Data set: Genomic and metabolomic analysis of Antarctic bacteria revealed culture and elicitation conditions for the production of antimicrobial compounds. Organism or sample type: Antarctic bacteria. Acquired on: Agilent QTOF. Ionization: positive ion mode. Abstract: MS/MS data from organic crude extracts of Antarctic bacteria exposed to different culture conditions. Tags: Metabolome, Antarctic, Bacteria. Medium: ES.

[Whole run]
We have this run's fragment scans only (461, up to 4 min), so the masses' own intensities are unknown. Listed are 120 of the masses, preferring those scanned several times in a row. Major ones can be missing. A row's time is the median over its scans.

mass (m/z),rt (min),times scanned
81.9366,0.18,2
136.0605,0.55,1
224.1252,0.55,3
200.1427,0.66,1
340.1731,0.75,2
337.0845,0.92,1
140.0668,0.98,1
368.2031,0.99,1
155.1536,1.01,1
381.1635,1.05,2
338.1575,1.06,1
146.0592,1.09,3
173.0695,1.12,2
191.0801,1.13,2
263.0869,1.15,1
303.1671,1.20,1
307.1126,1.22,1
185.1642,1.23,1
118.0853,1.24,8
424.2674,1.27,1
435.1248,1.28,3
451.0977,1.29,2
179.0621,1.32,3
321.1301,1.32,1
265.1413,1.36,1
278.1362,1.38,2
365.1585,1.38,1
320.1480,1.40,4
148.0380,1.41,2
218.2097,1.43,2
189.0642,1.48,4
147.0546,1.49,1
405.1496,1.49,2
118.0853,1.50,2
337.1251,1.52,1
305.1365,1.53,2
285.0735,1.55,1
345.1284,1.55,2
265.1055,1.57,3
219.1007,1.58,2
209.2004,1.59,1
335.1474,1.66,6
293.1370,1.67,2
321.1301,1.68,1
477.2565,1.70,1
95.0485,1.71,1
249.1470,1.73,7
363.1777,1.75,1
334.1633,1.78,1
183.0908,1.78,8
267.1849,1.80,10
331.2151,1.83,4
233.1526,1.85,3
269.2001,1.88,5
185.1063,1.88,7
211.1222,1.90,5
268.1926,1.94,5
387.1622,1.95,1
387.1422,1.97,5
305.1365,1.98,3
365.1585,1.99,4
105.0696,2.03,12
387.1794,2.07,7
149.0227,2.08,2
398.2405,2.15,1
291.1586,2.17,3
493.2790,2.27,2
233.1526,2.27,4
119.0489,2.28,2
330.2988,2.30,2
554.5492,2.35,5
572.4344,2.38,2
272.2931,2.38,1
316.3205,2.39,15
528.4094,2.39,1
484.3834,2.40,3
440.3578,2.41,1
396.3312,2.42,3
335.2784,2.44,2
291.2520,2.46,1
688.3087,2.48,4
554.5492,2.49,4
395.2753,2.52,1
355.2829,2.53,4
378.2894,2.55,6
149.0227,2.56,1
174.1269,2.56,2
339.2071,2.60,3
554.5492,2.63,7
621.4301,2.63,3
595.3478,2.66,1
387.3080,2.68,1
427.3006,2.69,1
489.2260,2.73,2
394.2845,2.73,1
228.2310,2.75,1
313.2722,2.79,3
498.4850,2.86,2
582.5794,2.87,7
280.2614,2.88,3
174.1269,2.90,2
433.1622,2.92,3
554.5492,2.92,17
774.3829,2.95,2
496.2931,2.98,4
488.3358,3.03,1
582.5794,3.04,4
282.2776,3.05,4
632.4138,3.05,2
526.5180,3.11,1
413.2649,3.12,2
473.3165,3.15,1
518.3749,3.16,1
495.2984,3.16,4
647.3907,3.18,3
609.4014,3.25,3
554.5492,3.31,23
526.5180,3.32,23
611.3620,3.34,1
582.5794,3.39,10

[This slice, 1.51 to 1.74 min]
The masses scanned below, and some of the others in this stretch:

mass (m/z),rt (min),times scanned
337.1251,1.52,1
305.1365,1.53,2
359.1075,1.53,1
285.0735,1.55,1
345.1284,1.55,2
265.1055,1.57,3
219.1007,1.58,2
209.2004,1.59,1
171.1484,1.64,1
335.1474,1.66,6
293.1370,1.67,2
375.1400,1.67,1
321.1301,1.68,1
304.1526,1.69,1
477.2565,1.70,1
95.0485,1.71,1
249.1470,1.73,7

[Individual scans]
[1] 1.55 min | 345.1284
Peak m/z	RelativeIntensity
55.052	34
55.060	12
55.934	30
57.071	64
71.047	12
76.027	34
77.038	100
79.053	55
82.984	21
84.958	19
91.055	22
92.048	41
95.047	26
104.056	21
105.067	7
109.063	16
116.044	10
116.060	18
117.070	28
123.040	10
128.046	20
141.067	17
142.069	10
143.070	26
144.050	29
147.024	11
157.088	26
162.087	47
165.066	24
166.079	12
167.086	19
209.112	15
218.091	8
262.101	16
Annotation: Likely formula C17H22O6 ([M+Na]+, ion C17H22NaO6+). This ion alone may not settle the call.
Peak formulas, by exact mass:
- 57.071: C4H9+
- 77.038: C6H5+
- 91.055: C7H7+
- 117.070: C9H9+
- 123.040: C5H8NaO2+
- 143.070: C7H11O3+
- 167.086: C13H11+
- 209.112: C10H18NaO3+

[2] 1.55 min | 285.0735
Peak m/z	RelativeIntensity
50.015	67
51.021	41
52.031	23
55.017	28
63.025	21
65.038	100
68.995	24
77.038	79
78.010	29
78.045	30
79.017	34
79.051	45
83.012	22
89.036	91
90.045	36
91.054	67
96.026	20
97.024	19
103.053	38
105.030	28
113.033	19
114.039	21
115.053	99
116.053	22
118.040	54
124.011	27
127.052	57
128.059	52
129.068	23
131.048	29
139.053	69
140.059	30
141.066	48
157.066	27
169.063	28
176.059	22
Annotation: Likely formula C16H12O5 ([M+H]+, ion C16H13O5+).
Peak formulas, by exact mass:
- 51.021: C4H3+
- 55.017: C3H3O+
- 65.038: C5H5+
- 77.038: C6H5+
- 79.017: C5H3O+
- 83.012: C4H3O2+
- 91.054: C7H7+
- 103.053: C8H7+
- 115.053: C9H7+
- 129.068: C10H9+
- 131.048: C9H7O+
- 139.053: C11H7+
- 157.066: C11H9O+
- 169.063: C12H9O+
Ranked candidates for C16H12O5 [M+H]+:
- Glycitein, COc1cc2c(=O)c(-c3ccc(O)cc3)coc2cc1O, p=0.27
- not listed, p=0.73

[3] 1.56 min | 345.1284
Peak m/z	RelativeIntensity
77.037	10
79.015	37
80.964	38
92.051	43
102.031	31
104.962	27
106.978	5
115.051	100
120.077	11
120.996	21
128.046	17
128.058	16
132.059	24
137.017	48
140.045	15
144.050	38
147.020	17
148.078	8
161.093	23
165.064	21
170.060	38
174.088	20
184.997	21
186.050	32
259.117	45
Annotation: Likely formula C17H22O6 ([M+Na]+, ion C17H22NaO6+). This ion alone may not settle the call.
Peak formulas, by exact mass:
- 79.015: C3H4NaO+
- 161.093: C9H14NaO+
- 259.117: C12H19O6+

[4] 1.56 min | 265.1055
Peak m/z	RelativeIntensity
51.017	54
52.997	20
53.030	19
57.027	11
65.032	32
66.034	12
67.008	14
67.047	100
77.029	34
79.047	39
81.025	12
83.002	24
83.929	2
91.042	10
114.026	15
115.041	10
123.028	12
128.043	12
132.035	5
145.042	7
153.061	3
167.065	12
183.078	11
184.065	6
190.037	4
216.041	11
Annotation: Ion formula probably C14H17O5+. This scan alone may not settle the call. Some main peaks are unassigned, so the spectrum may be mixed.

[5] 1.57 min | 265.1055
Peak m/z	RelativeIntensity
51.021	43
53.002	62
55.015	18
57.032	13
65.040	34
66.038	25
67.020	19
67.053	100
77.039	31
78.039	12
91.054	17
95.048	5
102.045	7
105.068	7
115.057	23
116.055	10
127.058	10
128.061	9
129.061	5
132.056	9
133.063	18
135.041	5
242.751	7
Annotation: Likely formula C14H16O5 ([M+H]+, ion C14H17O5+).
Peak formulas, by exact mass:
- 51.021: C4H3+
- 53.002: C3HO+
- 57.032: C3H5O+
- 65.040: C5H5+
- 67.053: C5H7+
- 77.039: C6H5+
- 91.054: C7H7+
- 95.048: C6H7O+
- 105.068: C8H9+
- 133.063: C9H9O+

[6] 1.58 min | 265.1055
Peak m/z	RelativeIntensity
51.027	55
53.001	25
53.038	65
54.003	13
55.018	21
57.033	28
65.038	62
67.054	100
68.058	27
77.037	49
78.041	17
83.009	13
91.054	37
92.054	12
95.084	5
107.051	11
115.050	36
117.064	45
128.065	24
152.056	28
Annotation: Likely formula C14H16O5 ([M+H]+, ion C14H17O5+).
Peak formulas, by exact mass:
- 53.001: C3HO+
- 53.038: C4H5+
- 55.018: C3H3O+
- 57.033: C3H5O+
- 65.038: C5H5+
- 67.054: C5H7+
- 77.037: C6H5+
- 91.054: C7H7+
- 95.084: C7H11+

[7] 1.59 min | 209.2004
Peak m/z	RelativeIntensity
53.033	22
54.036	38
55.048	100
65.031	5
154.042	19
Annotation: Ion formula probably C13H25N2+. This scan alone may not settle the call. Some main peaks are unassigned, so the spectrum may be mixed.

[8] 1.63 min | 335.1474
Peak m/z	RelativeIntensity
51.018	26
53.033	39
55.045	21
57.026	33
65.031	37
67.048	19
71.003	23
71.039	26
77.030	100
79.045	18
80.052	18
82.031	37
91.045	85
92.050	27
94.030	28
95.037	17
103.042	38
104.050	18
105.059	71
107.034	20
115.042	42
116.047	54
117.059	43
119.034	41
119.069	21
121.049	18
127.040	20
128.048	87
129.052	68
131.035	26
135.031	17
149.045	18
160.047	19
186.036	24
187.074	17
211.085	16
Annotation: Ion formula probably C18H23O6+. This scan alone may not settle the call. Some main peaks are unassigned, so the spectrum may be mixed.

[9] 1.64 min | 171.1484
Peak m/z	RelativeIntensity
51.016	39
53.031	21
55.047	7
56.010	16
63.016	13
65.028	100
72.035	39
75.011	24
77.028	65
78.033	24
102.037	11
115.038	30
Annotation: Ion formula probably C9H19N2O+. This scan alone may not settle the call. Some main peaks are unassigned, so the spectrum may be mixed.

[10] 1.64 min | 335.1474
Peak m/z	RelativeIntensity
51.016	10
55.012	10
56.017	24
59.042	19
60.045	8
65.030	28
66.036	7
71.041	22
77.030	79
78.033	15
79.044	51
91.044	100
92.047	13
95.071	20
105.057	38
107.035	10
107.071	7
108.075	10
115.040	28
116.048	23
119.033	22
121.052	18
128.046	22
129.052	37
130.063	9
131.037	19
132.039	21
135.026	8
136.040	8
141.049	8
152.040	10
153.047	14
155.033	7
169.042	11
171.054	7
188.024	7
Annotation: Ion formula probably C18H23O6+. This scan alone may not settle the call. Some main peaks are unassigned, so the spectrum may be mixed.

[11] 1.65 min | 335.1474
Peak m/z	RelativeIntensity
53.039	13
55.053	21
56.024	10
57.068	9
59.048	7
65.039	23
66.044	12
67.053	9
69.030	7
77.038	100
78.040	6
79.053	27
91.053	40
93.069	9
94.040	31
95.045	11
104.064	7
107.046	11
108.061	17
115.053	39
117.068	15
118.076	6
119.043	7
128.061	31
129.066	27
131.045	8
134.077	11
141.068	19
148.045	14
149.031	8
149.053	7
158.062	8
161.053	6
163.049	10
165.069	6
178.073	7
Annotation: Ion formula probably C18H23O6+.
Peak formulas, by exact mass:
- 53.039: C4H5+
- 55.053: C4H7+
- 59.048: C3H7O+
- 65.039: C5H5+
- 67.053: C5H7+
- 77.038: C6H5+
- 79.053: C6H7+
- 91.053: C7H7+
- 93.069: C7H9+
- 115.053: C9H7+
- 117.068: C9H9+
- 141.068: C11H9+
- 165.069: C13H9+

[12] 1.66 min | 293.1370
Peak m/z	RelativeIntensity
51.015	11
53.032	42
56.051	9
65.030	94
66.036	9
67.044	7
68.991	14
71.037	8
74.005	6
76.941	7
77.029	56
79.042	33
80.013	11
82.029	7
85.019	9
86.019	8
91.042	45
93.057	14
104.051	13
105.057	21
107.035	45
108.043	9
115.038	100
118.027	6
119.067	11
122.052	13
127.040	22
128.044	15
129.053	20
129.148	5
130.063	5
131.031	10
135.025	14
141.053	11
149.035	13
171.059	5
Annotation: Ion formula probably C16H21O5+. This scan alone may not settle the call. Some main peaks are unassigned, so the spectrum may be mixed.

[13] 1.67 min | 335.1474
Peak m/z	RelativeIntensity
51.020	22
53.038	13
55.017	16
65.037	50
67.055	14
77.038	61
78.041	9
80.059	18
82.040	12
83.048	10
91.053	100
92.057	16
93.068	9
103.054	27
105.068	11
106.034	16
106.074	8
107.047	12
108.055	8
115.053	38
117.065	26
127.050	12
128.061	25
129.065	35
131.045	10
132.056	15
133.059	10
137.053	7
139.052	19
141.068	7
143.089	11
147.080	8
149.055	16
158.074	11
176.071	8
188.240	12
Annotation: Ion formula probably C18H23O6+.
Peak formulas, by exact mass:
- 53.038: C4H5+
- 55.017: C3H3O+
- 65.037: C5H5+
- 67.055: C5H7+
- 77.038: C6H5+
- 83.048: C5H7O+
- 91.053: C7H7+
- 93.068: C7H9+
- 103.054: C8H7+
- 105.068: C8H9+
- 115.053: C9H7+
- 141.068: C11H9+
- 147.080: C10H11O+

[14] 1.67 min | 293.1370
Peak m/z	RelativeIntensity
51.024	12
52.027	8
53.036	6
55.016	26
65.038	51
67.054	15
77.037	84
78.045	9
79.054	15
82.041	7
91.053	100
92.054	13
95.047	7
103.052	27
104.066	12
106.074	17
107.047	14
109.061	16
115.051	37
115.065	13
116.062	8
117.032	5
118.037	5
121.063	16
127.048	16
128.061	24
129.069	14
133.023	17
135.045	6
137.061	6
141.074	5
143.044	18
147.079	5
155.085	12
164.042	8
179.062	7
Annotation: Likely formula C16H20O5 ([M+H]+, ion C16H21O5+). This scan alone may not settle the call.
Peak formulas, by exact mass:
- 51.024: C4H3+
- 65.038: C5H5+
- 67.054: C5H7+
- 77.037: C6H5+
- 79.054: C6H7+
- 91.053: C7H7+
- 95.047: C6H7O+
- 117.032: C8H5O+
- 129.069: C10H9+
- 135.045: C8H7O2+
- 147.079: C10H11O+
- 155.085: C12H11+

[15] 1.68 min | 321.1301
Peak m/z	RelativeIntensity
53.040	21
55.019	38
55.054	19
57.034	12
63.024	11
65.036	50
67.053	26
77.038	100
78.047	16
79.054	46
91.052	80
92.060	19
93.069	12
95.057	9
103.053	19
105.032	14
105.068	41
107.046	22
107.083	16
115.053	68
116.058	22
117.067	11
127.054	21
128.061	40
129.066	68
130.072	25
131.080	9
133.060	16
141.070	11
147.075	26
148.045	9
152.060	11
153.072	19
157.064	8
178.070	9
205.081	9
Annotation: Likely formula C17H20O6 ([M+H]+, ion C17H21O6+). This scan alone may not settle the call.
Peak formulas, by exact mass:
- 53.040: C4H5+
- 55.019: C3H3O+
- 55.054: C4H7+
- 57.034: C3H5O+
- 63.024: C5H3+
- 67.053: C5H7+
- 77.038: C6H5+
- 79.054: C6H7+
- 93.069: C7H9+
- 103.053: C8H7+
- 105.032: C7H5O+
- 115.053: C9H7+
- 127.054: C10H7+
- 141.070: C11H9+
- 157.064: C11H9O+

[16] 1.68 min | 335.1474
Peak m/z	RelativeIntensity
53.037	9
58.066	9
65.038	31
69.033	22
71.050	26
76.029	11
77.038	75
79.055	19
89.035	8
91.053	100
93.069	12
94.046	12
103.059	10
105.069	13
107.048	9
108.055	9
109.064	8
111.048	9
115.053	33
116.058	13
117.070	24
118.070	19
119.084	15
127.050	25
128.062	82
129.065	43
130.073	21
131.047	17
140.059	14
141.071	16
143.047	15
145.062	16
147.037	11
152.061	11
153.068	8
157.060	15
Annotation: Likely formula C18H22O6 ([M+H]+, ion C18H23O6+).
Peak formulas, by exact mass:
- 53.037: C4H5+
- 65.038: C5H5+
- 69.033: C4H5O+
- 71.050: C4H7O+
- 77.038: C6H5+
- 79.055: C6H7+
- 91.053: C7H7+
- 93.069: C7H9+
- 105.069: C8H9+
- 107.048: C7H7O+
- 109.064: C7H9O+
- 115.053: C9H7+
- 117.070: C9H9+
- 119.084: C9H11+
- 131.047: C9H7O+
- 141.071: C11H9+
- 153.068: C12H9+

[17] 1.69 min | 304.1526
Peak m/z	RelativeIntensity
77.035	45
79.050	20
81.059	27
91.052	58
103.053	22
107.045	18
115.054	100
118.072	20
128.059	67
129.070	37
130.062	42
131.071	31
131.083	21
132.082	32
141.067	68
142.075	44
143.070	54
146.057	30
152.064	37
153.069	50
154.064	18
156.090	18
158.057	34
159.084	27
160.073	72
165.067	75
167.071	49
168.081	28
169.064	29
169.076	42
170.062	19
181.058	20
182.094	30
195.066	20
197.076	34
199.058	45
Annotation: Likely formula C17H21NO4 ([M+H]+, ion C17H22NO4+).

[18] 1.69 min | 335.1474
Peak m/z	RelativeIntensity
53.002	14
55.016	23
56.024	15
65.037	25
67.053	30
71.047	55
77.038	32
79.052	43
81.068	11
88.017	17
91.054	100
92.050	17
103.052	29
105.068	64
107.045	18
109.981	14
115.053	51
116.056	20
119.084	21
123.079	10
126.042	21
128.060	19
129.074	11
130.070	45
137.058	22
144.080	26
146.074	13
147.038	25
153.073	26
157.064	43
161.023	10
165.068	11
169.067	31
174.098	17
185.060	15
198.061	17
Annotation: Ion formula probably C18H23O6+.
Peak formulas, by exact mass:
- 53.002: C3HO+
- 55.016: C3H3O+
- 65.037: C5H5+
- 67.053: C5H7+
- 71.047: C4H7O+
- 77.038: C6H5+
- 91.054: C7H7+
- 115.053: C9H7+
- 119.084: C9H11+
- 123.079: C8H11O+
- 137.058: C8H9O2+
- 157.064: C11H9O+
- 161.023: C9H5O3+
- 165.068: C13H9+
- 185.060: C12H9O2+

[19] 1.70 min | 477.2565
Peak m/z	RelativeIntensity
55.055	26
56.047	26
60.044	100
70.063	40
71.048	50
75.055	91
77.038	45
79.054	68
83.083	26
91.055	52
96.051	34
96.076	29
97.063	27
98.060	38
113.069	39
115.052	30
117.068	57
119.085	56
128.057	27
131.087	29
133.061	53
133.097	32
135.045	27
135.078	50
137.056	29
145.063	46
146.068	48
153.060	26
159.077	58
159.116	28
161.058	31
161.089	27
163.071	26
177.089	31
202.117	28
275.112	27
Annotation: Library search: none. No confident formula. Fragments with one fitting formula: 75.055 C2H7N2O+, 70.063 C4H8N+, 60.044 C2H6NO+, 55.055 C4H7+. Possible markers: 70.063 (proline immonium).

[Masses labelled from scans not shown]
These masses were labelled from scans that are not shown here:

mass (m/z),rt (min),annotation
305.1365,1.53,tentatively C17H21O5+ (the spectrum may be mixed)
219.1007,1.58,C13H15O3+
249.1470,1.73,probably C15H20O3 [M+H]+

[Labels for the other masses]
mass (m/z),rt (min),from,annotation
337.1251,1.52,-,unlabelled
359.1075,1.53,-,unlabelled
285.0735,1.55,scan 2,probably C16H12O5 [M+H]+
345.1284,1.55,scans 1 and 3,probably C17H22O6 [M+Na]+
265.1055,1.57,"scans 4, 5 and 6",probably C14H16O5 [M+H]+
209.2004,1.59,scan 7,tentatively C13H25N2+ (the spectrum may be mixed)
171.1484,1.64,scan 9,tentatively C9H19N2O+ (the spectrum may be mixed)
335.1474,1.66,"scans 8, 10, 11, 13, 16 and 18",probably C18H22O6 [M+H]+
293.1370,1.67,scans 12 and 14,probably C16H20O5 [M+H]+
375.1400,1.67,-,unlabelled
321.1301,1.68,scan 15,probably C17H20O6 [M+H]+
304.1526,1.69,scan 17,probably C17H21NO4 [M+H]+
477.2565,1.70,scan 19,unlabelled
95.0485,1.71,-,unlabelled